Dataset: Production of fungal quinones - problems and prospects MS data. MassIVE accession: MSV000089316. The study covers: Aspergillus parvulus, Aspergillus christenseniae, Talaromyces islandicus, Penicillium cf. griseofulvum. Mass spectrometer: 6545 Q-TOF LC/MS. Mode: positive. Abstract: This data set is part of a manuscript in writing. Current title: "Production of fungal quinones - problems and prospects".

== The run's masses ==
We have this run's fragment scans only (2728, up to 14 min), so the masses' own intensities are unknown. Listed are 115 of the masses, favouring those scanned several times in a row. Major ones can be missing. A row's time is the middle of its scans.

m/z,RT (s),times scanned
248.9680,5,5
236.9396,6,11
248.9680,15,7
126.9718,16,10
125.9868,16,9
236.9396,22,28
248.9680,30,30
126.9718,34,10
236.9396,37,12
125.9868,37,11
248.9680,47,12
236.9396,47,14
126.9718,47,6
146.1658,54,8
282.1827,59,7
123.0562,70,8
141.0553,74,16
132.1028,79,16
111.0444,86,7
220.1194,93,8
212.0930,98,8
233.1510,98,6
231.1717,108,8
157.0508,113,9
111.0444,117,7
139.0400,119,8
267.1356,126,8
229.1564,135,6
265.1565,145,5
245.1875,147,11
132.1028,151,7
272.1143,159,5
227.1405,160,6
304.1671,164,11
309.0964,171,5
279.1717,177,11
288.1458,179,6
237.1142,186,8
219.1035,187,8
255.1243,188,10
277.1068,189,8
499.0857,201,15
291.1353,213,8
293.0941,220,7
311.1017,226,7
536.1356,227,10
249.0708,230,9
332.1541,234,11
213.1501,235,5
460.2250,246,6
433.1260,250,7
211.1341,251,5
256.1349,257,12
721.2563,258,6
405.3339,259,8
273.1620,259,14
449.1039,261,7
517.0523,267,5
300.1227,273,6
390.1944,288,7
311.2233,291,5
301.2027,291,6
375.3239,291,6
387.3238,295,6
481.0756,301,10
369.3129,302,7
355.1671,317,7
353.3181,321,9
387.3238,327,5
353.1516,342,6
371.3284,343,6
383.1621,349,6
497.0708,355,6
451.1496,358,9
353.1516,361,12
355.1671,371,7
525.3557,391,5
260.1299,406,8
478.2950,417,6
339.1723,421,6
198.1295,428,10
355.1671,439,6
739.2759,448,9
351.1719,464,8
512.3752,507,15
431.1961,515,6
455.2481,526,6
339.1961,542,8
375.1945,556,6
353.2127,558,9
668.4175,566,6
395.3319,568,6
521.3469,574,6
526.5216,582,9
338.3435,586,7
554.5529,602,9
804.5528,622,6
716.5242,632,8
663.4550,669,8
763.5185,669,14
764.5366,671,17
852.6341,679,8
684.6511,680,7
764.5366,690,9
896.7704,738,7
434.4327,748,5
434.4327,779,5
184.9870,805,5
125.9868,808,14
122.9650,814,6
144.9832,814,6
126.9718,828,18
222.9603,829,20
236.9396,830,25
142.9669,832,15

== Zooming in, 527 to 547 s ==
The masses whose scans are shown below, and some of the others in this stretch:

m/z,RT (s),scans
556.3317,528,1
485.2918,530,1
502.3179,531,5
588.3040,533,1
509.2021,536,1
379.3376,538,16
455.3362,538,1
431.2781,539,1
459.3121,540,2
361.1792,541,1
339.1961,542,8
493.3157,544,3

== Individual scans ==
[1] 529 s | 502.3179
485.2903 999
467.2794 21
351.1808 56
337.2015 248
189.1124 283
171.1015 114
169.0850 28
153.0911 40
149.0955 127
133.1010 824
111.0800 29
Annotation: [M+NH4]+ of C29H40O6; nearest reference CCCc1ccc(C2OC(C(O)CO)C3OC(c4ccc(CCC)cc4)OC(CCC)C3O2)cc1, or a close isomer. Belongs to Benzenoids / Benzene and substituted derivatives.
Assigned peaks: 133.1010 = C10H13+; 149.0955 = C10H13O+; 153.0911 = C9H13O2+; 171.1015 = C9H15O3+; 189.1124 = C9H17O4+; 485.2903 = C29H41O6+ (NH3 lost)

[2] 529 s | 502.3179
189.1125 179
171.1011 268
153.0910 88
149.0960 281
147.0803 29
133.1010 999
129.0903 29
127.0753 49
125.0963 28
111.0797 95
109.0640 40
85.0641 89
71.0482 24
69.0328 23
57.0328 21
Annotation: C29H40O6, [M+NH4]+: CCCc1ccc(C2OC(C(O)CO)C3OC(c4ccc(CCC)cc4)OC(CCC)C3O2)cc1 or an isomer (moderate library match). Belongs to Benzene and substituted derivatives.
Assigned peaks: 85.0641 = C5H9O+; 109.0640 = C7H9O+; 133.1010 = C10H13+; 147.0803 = C10H11O+; 149.0960 = C10H13O+; 153.0910 = C9H13O2+; 171.1011 = C9H15O3+; 189.1125 = C9H17O4+

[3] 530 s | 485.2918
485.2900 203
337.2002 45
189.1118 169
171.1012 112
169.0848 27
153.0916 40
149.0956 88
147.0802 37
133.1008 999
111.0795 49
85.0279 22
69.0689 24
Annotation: Comes out with scan 1, and the two masses fit one molecule, C29H40O6, as [M+NH4]+ there and [M+H]+ here. [M+H]+ of C29H40O6, probably CCCc1ccc(C2OC(C(O)CO)C3OC(c4ccc(CCC)cc4)OC(CCC)C3O2)cc1. (p = 0.72). Likely class: Benzene and substituted derivatives.
Assigned peaks: 111.0795 = C7H11O+; 133.1008 = C10H13+; 149.0956 = C10H13O+; 171.1012 = C9H15O3+; 189.1118 = C9H17O4+; 337.2002 = C19H29O5+ (C10H12O lost); 485.2900 = C29H41O6+ (precursor)
Candidates for C29H40O6 [M+H]+, with the chance of each: CCCc1ccc(C2OC(C(O)CO)C3OC(c4ccc(CCC)cc4)OC(CCC)C3O2)cc1 (72%); something else (28%)

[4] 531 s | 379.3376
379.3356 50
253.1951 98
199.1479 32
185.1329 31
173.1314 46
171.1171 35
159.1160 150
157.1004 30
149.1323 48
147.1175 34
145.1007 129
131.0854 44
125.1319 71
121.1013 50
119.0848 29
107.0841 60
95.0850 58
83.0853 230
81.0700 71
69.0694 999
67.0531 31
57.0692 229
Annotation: Ion formula C28H43+; adduct and structure open. (p = 1.00). Likely class: Steroids and steroid derivatives.
Assigned peaks: 57.0692 = C4H9+; 69.0694 = C5H9+; 81.0700 = C6H9+; 83.0853 = C6H11+; 95.0850 = C7H11+; 121.1013 = C9H13+; 125.1319 = C9H17+; 131.0854 = C10H11+; 145.1007 = C11H13+; 149.1323 = C11H17+; 159.1160 = C12H15+; 173.1314 = C13H17+; 253.1951 = C19H25+ (C9H18 lost); 379.3356 = C28H43+ (precursor)
Candidates, with the chance of each: Ergosterol, CC(C)C(C)C=CC(C)C1CCC2C3=CC=C4CC(O)CCC4(C)C3CCC21C as [M+H-H2O]+ (26%); CC(C)C(C)C=CC(C)C1CCC2C3C(O)C=C4CC(O)CCC4(C)C3CCC12C as [M+H-2H2O]+ (8%); CC1=C(C=CC2=CCCC3(C)C2CCC3C(C)C=CC(C)C(C)C)CC(O)CC1 as [M+H-H2O]+ (4%); ergosta-7,22-diene-3beta,6beta-diol, CC(C)C(C)C=CC(C)C1CCC2C3=CC(O)C4CC(O)CCC4(C)C3CCC21C as [M+H-2H2O]+ (3%); something else (59%)

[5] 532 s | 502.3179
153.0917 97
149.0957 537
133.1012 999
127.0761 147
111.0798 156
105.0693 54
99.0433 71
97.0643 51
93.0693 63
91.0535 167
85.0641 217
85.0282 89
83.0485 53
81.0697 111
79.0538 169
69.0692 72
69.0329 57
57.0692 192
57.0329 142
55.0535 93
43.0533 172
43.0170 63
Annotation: Appears at about the same time as scan 3, and together they fit one molecule, C29H40O6, as [M+H]+ there and [M+NH4]+ here. Tentatively CCCc1ccc(C2OC(C(O)CO)C3OC(c4ccc(CCC)cc4)OC(CCC)C3O2)cc1 (C29H40O6, [M+NH4]+). (p = 0.69).
Assigned peaks: 43.0170 = C2H3O+; 43.0533 = C3H7+; 55.0535 = C4H7+; 57.0329 = C3H5O+; 57.0692 = C4H9+; 69.0329 = C4H5O+; 69.0692 = C5H9+; 79.0538 = C6H7+; 81.0697 = C6H9+; 83.0485 = C5H7O+; 85.0282 = C4H5O2+; 85.0641 = C5H9O+; 91.0535 = C7H7+; 93.0693 = C7H9+; 97.0643 = C6H9O+; 99.0433 = C5H7O2+; 105.0693 = C8H9+; 111.0798 = C7H11O+; 133.1012 = C10H13+; 149.0957 = C10H13O+
Candidates for C29H40O6 [M+NH4]+, with the chance of each: CCCc1ccc(C2OC(C(O)CO)C3OC(c4ccc(CCC)cc4)OC(CCC)C3O2)cc1 (69%); something else (31%)

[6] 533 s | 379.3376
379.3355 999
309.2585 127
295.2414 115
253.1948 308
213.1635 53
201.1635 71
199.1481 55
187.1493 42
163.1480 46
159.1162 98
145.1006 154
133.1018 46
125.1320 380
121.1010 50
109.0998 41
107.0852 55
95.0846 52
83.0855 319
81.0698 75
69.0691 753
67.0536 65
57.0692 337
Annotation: Ion formula C28H43+; adduct and structure open. (p = 1.00). Likely class: Steroids and steroid derivatives.
Assigned peaks: 57.0692 = C4H9+; 67.0536 = C5H7+; 69.0691 = C5H9+; 81.0698 = C6H9+; 83.0855 = C6H11+; 95.0846 = C7H11+; 107.0852 = C8H11+; 121.1010 = C9H13+; 125.1320 = C9H17+; 145.1006 = C11H13+; 159.1162 = C12H15+; 163.1480 = C12H19+; 199.1481 = C15H19+ (C13H24 lost); 201.1635 = C15H21+ (C13H22 lost); 213.1635 = C16H21+ (C12H22 lost); 253.1948 = C19H25+ (C9H18 lost); 295.2414 = C22H31+ (C6H12 lost); 309.2585 = C23H33+ (C5H10 lost); 379.3355 = C28H43+ (precursor)
Candidates, with the chance of each: Ergosterol, CC(C)C(C)C=CC(C)C1CCC2C3=CC=C4CC(O)CCC4(C)C3CCC21C as [M+H-H2O]+ (26%); CC(C)C(C)C=CC(C)C1CCC2C3C(O)C=C4CC(O)CCC4(C)C3CCC12C as [M+H-2H2O]+ (8%); CC1=C(C=CC2=CCCC3(C)C2CCC3C(C)C=CC(C)C(C)C)CC(O)CC1 as [M+H-H2O]+ (4%); ergosta-7,22-diene-3beta,6beta-diol, CC(C)C(C)C=CC(C)C1CCC2C3=CC(O)C4CC(O)CCC4(C)C3CCC21C as [M+H-2H2O]+ (3%); something else (59%)

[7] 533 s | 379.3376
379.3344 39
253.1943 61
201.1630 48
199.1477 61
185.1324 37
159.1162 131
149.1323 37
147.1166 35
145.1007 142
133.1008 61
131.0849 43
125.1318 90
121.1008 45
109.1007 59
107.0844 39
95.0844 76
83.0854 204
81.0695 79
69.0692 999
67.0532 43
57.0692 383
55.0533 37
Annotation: Ion formula C28H43+; adduct and structure open. (p = 1.00). Likely class: Steroids and steroid derivatives.
Assigned peaks: 57.0692 = C4H9+; 67.0532 = C5H7+; 69.0692 = C5H9+; 81.0695 = C6H9+; 83.0854 = C6H11+; 95.0844 = C7H11+; 109.1007 = C8H13+; 121.1008 = C9H13+; 125.1318 = C9H17+; 131.0849 = C10H11+; 133.1008 = C10H13+; 145.1007 = C11H13+; 159.1162 = C12H15+; 199.1477 = C15H19+ (C13H24 lost); 201.1630 = C15H21+ (C13H22 lost); 253.1943 = C19H25+ (C9H18 lost); 379.3344 = C28H43+ (precursor)
Candidates, with the chance of each: Ergosterol, CC(C)C(C)C=CC(C)C1CCC2C3=CC=C4CC(O)CCC4(C)C3CCC21C as [M+H-H2O]+ (26%); CC(C)C(C)C=CC(C)C1CCC2C3C(O)C=C4CC(O)CCC4(C)C3CCC12C as [M+H-2H2O]+ (8%); CC1=C(C=CC2=CCCC3(C)C2CCC3C(C)C=CC(C)C(C)C)CC(O)CC1 as [M+H-H2O]+ (4%); ergosta-7,22-diene-3beta,6beta-diol, CC(C)C(C)C=CC(C)C1CCC2C3=CC(O)C4CC(O)CCC4(C)C3CCC21C as [M+H-2H2O]+ (3%); something else (59%)

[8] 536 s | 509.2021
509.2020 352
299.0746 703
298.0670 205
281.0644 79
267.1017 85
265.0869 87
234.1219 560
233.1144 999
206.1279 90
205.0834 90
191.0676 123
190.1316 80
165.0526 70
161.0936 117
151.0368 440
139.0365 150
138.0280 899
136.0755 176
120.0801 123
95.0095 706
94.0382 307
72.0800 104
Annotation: Fragments with one fitting formula: 136.0755 C8H10NO+, 120.0801 C8H10N+, 72.0800 C4H10N+. Possible markers: 136.0755 (tyrosine immonium).

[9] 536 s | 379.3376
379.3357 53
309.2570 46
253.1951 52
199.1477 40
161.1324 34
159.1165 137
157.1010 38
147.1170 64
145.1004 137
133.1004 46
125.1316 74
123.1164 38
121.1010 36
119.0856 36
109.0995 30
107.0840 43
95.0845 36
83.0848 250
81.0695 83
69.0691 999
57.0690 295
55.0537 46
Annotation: Ion formula C28H43+; adduct and structure open. (p = 1.00). Likely class: Steroids and steroid derivatives.
Assigned peaks: 55.0537 = C4H7+; 57.0690 = C4H9+; 69.0691 = C5H9+; 81.0695 = C6H9+; 83.0848 = C6H11+; 125.1316 = C9H17+; 133.1004 = C10H13+; 145.1004 = C11H13+; 147.1170 = C11H15+; 159.1165 = C12H15+; 199.1477 = C15H19+ (C13H24 lost); 253.1951 = C19H25+ (C9H18 lost); 309.2570 = C23H33+ (C5H10 lost); 379.3357 = C28H43+ (precursor)
Candidates, with the chance of each: Ergosterol, CC(C)C(C)C=CC(C)C1CCC2C3=CC=C4CC(O)CCC4(C)C3CCC21C as [M+H-H2O]+ (26%); CC(C)C(C)C=CC(C)C1CCC2C3C(O)C=C4CC(O)CCC4(C)C3CCC12C as [M+H-2H2O]+ (8%); CC1=C(C=CC2=CCCC3(C)C2CCC3C(C)C=CC(C)C(C)C)CC(O)CC1 as [M+H-H2O]+ (4%); ergosta-7,22-diene-3beta,6beta-diol, CC(C)C(C)C=CC(C)C1CCC2C3=CC(O)C4CC(O)CCC4(C)C3CCC21C as [M+H-2H2O]+ (3%); something else (59%)

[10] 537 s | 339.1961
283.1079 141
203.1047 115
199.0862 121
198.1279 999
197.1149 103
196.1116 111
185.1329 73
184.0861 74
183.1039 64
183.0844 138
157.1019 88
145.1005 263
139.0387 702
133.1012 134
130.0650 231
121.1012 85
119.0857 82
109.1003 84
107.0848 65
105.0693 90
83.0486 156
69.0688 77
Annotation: Ion formula C22H27O3+; adduct and structure open. A better scan would help confirm this. Much of the strong signal is not assigned to this ion.

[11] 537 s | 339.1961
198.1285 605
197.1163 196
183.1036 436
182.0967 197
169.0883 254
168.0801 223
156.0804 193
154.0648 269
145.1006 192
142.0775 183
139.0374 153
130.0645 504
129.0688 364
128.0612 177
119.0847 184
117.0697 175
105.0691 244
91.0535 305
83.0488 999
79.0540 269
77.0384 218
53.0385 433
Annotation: Ion formula C22H27O3+; adduct and structure open. (p = 0.99).
Assigned peaks: 53.0385 = C4H5+; 77.0384 = C6H5+; 79.0540 = C6H7+; 83.0488 = C5H7O+; 91.0535 = C7H7+; 105.0691 = C8H9+; 117.0697 = C9H9+; 119.0847 = C9H11+; 128.0612 = C10H8+•; 129.0688 = C10H9+; 142.0775 = C11H10+•; 145.1006 = C11H13+ (C11H14O3 lost); 197.1163 = C11H17O3+ (C11H10 lost)

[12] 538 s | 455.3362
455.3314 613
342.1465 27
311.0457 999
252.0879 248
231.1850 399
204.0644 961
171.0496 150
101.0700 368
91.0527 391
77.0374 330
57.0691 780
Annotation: Fragments with one fitting formula: 101.0700 C4H9N2O+, 57.0691 C4H9+.

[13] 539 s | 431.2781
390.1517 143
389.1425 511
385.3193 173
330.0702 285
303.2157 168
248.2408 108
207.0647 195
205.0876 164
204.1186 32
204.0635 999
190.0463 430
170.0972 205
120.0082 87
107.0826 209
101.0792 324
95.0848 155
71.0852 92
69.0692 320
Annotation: Fragments with one fitting formula: 95.0848 C7H11+, 71.0852 C5H11+, 69.0692 C5H9+.

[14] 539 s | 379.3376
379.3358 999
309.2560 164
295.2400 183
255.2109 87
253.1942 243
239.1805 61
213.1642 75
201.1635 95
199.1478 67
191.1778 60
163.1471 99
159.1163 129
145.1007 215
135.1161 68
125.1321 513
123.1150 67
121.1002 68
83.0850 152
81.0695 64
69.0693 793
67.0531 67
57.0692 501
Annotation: Ion formula C28H43+; adduct and structure open. (p = 1.00). Likely class: Steroids and steroid derivatives.
Assigned peaks: 57.0692 = C4H9+; 67.0531 = C5H7+; 69.0693 = C5H9+; 81.0695 = C6H9+; 83.0850 = C6H11+; 121.1002 = C9H13+; 125.1321 = C9H17+; 135.1161 = C10H15+; 145.1007 = C11H13+; 159.1163 = C12H15+; 163.1471 = C12H19+; 191.1778 = C14H23+ (C14H20 lost); 199.1478 = C15H19+ (C13H24 lost); 201.1635 = C15H21+ (C13H22 lost); 213.1642 = C16H21+ (C12H22 lost); 253.1942 = C19H25+ (C9H18 lost); 255.2109 = C19H27+ (C9H16 lost); 295.2400 = C22H31+ (C6H12 lost); 309.2560 = C23H33+ (C5H10 lost); 379.3358 = C28H43+ (precursor)
Candidates, with the chance of each: Ergosterol, CC(C)C(C)C=CC(C)C1CCC2C3=CC=C4CC(O)CCC4(C)C3CCC21C as [M+H-H2O]+ (26%); CC(C)C(C)C=CC(C)C1CCC2C3C(O)C=C4CC(O)CCC4(C)C3CCC12C as [M+H-2H2O]+ (8%); CC1=C(C=CC2=CCCC3(C)C2CCC3C(C)C=CC(C)C(C)C)CC(O)CC1 as [M+H-H2O]+ (4%); ergosta-7,22-diene-3beta,6beta-diol, CC(C)C(C)C=CC(C)C1CCC2C3=CC(O)C4CC(O)CCC4(C)C3CCC21C as [M+H-2H2O]+ (3%); something else (59%)

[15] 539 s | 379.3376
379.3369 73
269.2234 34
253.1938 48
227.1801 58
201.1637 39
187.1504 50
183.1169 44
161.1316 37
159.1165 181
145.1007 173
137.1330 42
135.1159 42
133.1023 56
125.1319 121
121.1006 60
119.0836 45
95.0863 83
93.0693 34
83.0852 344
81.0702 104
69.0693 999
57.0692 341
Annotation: Ion formula C28H43+; adduct and structure open. (p = 1.00). Likely class: Steroids and steroid derivatives.
Assigned peaks: 57.0692 = C4H9+; 69.0693 = C5H9+; 81.0702 = C6H9+; 83.0852 = C6H11+; 121.1006 = C9H13+; 125.1319 = C9H17+; 135.1159 = C10H15+; 137.1330 = C10H17+; 145.1007 = C11H13+; 159.1165 = C12H15+; 183.1169 = C14H15+ (C14H28 lost); 227.1801 = C17H23+ (C11H20 lost); 253.1938 = C19H25+ (C9H18 lost); 379.3369 = C28H43+ (precursor)
Candidates, with the chance of each: Ergosterol, CC(C)C(C)C=CC(C)C1CCC2C3=CC=C4CC(O)CCC4(C)C3CCC21C as [M+H-H2O]+ (26%); CC(C)C(C)C=CC(C)C1CCC2C3C(O)C=C4CC(O)CCC4(C)C3CCC12C as [M+H-2H2O]+ (8%); CC1=C(C=CC2=CCCC3(C)C2CCC3C(C)C=CC(C)C(C)C)CC(O)CC1 as [M+H-H2O]+ (4%); ergosta-7,22-diene-3beta,6beta-diol, CC(C)C(C)C=CC(C)C1CCC2C3=CC(O)C4CC(O)CCC4(C)C3CCC21C as [M+H-2H2O]+ (3%); something else (59%)

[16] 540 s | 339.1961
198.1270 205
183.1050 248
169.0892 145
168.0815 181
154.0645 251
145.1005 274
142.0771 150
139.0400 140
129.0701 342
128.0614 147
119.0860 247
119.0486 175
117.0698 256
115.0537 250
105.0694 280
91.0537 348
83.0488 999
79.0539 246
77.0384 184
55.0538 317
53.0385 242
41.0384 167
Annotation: Ion formula C22H27O3+; adduct and structure open. (p = 0.99).
Assigned peaks: 41.0384 = C3H5+; 53.0385 = C4H5+; 55.0538 = C4H7+; 77.0384 = C6H5+; 79.0539 = C6H7+; 83.0488 = C5H7O+; 91.0537 = C7H7+; 105.0694 = C8H9+; 115.0537 = C9H7+; 117.0698 = C9H9+; 119.0486 = C8H7O+; 119.0860 = C9H11+; 128.0614 = C10H8+•; 129.0701 = C10H9+; 142.0771 = C11H10+•; 145.1005 = C11H13+ (C11H14O3 lost)

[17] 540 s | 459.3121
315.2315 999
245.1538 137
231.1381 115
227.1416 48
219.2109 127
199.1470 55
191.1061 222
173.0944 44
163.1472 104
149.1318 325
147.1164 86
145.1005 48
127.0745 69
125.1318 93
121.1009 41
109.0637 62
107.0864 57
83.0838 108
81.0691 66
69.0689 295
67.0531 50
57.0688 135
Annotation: [M+H]+ of C28H42O5; a weak lead is Chaxine B, CC(C)C(C)C=CC(C)C1CCC2C(=CC(=O)OC3(C)CCC(O)CC3=O)C(=O)CCC21C or something close to it. (p = 0.50). Likely class: Prenol lipids.
Assigned peaks: 57.0688 = C4H9+; 67.0531 = C5H7+; 69.0689 = C5H9+; 81.0691 = C6H9+; 109.0637 = C7H9O+; 121.1009 = C9H13+; 125.1318 = C9H17+; 127.0745 = C7H11O2+; 145.1005 = C11H13+; 147.1164 = C11H15+; 149.1318 = C11H17+; 163.1472 = C12H19+; 191.1061 = C12H15O2+; 199.1470 = C15H19+; 219.2109 = C16H27+; 227.1416 = C16H19O+; 231.1381 = C15H19O2+; 245.1538 = C16H21O2+; 315.2315 = C21H31O2+ (C7H12O3 lost)
Candidates for C28H42O5 [M+H]+, with the chance of each: Chaxine B, CC(C)C(C)C=CC(C)C1CCC2C(=CC(=O)OC3(C)CCC(O)CC3=O)C(=O)CCC21C (41%); CC(C)C(C)C=CC(C)C1CCC2C(=CC(=O)OC3CCC(C)(O)C(=O)C3)C(=O)CCC21C (16%); something else (43%)

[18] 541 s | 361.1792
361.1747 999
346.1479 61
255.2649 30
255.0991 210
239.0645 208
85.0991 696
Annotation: Ion formula C22H26NaO3+; adduct and structure open. This ion alone may not settle the call.

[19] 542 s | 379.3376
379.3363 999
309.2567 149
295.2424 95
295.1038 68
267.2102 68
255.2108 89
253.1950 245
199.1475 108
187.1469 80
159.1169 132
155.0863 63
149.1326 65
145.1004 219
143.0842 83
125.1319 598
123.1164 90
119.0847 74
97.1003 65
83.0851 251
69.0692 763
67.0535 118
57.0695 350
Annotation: Ion formula C28H43+; adduct and structure open. (p = 1.00). Likely class: Steroids and steroid derivatives.
Assigned peaks: 57.0695 = C4H9+; 67.0535 = C5H7+; 69.0692 = C5H9+; 83.0851 = C6H11+; 97.1003 = C7H13+; 119.0847 = C9H11+; 123.1164 = C9H15+; 125.1319 = C9H17+; 143.0842 = C11H11+; 145.1004 = C11H13+; 149.1326 = C11H17+; 159.1169 = C12H15+; 187.1469 = C14H19+ (C14H24 lost); 199.1475 = C15H19+ (C13H24 lost); 253.1950 = C19H25+ (C9H18 lost); 255.2108 = C19H27+ (C9H16 lost); 267.2102 = C20H27+ (C8H16 lost); 295.2424 = C22H31+ (C6H12 lost); 309.2567 = C23H33+ (C5H10 lost); 379.3363 = C28H43+ (precursor)
Candidates, with the chance of each: Ergosterol, CC(C)C(C)C=CC(C)C1CCC2C3=CC=C4CC(O)CCC4(C)C3CCC21C as [M+H-H2O]+ (26%); CC(C)C(C)C=CC(C)C1CCC2C3C(O)C=C4CC(O)CCC4(C)C3CCC12C as [M+H-2H2O]+ (8%); CC1=C(C=CC2=CCCC3(C)C2CCC3C(C)C=CC(C)C(C)C)CC(O)CC1 as [M+H-H2O]+ (4%); ergosta-7,22-diene-3beta,6beta-diol, CC(C)C(C)C=CC(C)C1CCC2C3=CC(O)C4CC(O)CCC4(C)C3CCC21C as [M+H-2H2O]+ (3%); something else (59%)

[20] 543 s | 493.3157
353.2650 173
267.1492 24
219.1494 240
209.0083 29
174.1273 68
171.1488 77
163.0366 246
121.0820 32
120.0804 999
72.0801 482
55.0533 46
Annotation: Fragments with one fitting formula: 174.1273 C12H16N+, 120.0804 C8H10N+, 72.0801 C4H10N+. Possible markers: 120.0804 (phenylalanine immonium).

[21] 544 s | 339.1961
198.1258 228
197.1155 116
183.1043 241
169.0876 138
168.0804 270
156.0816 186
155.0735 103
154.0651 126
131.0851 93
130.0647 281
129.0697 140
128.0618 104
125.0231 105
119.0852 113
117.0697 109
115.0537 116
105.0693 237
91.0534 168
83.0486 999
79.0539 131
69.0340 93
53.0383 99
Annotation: Ion formula C22H27O3+; adduct and structure open. (p = 0.99).
Assigned peaks: 53.0383 = C4H5+; 69.0340 = C4H5O+; 79.0539 = C6H7+; 83.0486 = C5H7O+; 91.0534 = C7H7+; 105.0693 = C8H9+; 115.0537 = C9H7+; 117.0697 = C9H9+; 119.0852 = C9H11+; 125.0231 = C6H5O3+; 128.0618 = C10H8+•; 129.0697 = C10H9+; 131.0851 = C10H11+

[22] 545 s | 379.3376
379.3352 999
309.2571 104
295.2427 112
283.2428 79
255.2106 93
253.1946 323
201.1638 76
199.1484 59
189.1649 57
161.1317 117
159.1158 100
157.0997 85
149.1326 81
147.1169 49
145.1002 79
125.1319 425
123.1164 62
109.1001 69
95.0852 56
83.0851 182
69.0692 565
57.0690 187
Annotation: Ion formula C28H43+; adduct and structure open. (p = 1.00). Likely class: Steroids and steroid derivatives.
Assigned peaks: 57.0690 = C4H9+; 69.0692 = C5H9+; 83.0851 = C6H11+; 95.0852 = C7H11+; 109.1001 = C8H13+; 123.1164 = C9H15+; 125.1319 = C9H17+; 145.1002 = C11H13+; 147.1169 = C11H15+; 149.1326 = C11H17+; 159.1158 = C12H15+; 161.1317 = C12H17+; 199.1484 = C15H19+ (C13H24 lost); 201.1638 = C15H21+ (C13H22 lost); 253.1946 = C19H25+ (C9H18 lost); 255.2106 = C19H27+ (C9H16 lost); 283.2428 = C21H31+ (C7H12 lost); 295.2427 = C22H31+ (C6H12 lost); 309.2571 = C23H33+ (C5H10 lost); 379.3352 = C28H43+ (precursor)
Candidates, with the chance of each: Ergosterol, CC(C)C(C)C=CC(C)C1CCC2C3=CC=C4CC(O)CCC4(C)C3CCC21C as [M+H-H2O]+ (26%); CC(C)C(C)C=CC(C)C1CCC2C3C(O)C=C4CC(O)CCC4(C)C3CCC12C as [M+H-2H2O]+ (8%); CC1=C(C=CC2=CCCC3(C)C2CCC3C(C)C=CC(C)C(C)C)CC(O)CC1 as [M+H-H2O]+ (4%); ergosta-7,22-diene-3beta,6beta-diol, CC(C)C(C)C=CC(C)C1CCC2C3=CC(O)C4CC(O)CCC4(C)C3CCC21C as [M+H-2H2O]+ (3%); something else (59%)

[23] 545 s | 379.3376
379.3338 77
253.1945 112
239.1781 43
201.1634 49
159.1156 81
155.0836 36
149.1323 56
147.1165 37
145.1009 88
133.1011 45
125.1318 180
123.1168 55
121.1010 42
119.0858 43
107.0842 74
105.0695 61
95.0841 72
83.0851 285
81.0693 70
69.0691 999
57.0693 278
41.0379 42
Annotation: Ion formula C28H43+; adduct and structure open. (p = 1.00). Likely class: Steroids and steroid derivatives.
Assigned peaks: 41.0379 = C3H5+; 57.0693 = C4H9+; 69.0691 = C5H9+; 81.0693 = C6H9+; 83.0851 = C6H11+; 105.0695 = C8H9+; 119.0858 = C9H11+; 121.1010 = C9H13+; 123.1168 = C9H15+; 125.1318 = C9H17+; 133.1011 = C10H13+; 145.1009 = C11H13+; 149.1323 = C11H17+; 159.1156 = C12H15+; 201.1634 = C15H21+ (C13H22 lost); 239.1781 = C18H23+ (C10H20 lost); 253.1945 = C19H25+ (C9H18 lost); 379.3338 = C28H43+ (precursor)
Candidates, with the chance of each: Ergosterol, CC(C)C(C)C=CC(C)C1CCC2C3=CC=C4CC(O)CCC4(C)C3CCC21C as [M+H-H2O]+ (26%); CC(C)C(C)C=CC(C)C1CCC2C3C(O)C=C4CC(O)CCC4(C)C3CCC12C as [M+H-2H2O]+ (8%); CC1=C(C=CC2=CCCC3(C)C2CCC3C(C)C=CC(C)C(C)C)CC(O)CC1 as [M+H-H2O]+ (4%); ergosta-7,22-diene-3beta,6beta-diol, CC(C)C(C)C=CC(C)C1CCC2C3=CC(O)C4CC(O)CCC4(C)C3CCC21C as [M+H-2H2O]+ (3%); something else (59%)

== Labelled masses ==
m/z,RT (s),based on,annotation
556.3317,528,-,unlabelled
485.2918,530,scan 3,"likely CCCc1ccc(C2OC(C(O)CO)C3OC(c4ccc(CCC)cc4)OC(CCC)C3O2)cc1, C29H40O6 [M+H]+"
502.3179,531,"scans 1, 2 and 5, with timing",probably [M+NH4]+ of the molecule that gives 485.2918 (C29H40O6)
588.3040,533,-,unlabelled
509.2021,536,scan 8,unlabelled
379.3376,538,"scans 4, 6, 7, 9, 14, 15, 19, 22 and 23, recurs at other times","C28H43+ (perhaps background, or a peak's tail)"
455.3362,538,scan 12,unlabelled
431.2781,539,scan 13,unlabelled
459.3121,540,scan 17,"tentatively Chaxine B or an isomer, C28H42O5 [M+H]+"
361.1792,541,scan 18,probably C22H26NaO3+
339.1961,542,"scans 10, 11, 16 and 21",probably C22H27O3+ (the spectrum may be mixed)
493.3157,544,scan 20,unlabelled

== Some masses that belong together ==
- At 530 s, 2 masses probably come from one molecule, likely CCCc1ccc(C2OC(C(O)CO)C3OC(c4ccc(CCC)cc4)OC(CCC)C3O2)cc1 (C29H40O6): 485.2918 [M+H]+ and 502.3179 [M+NH4]+.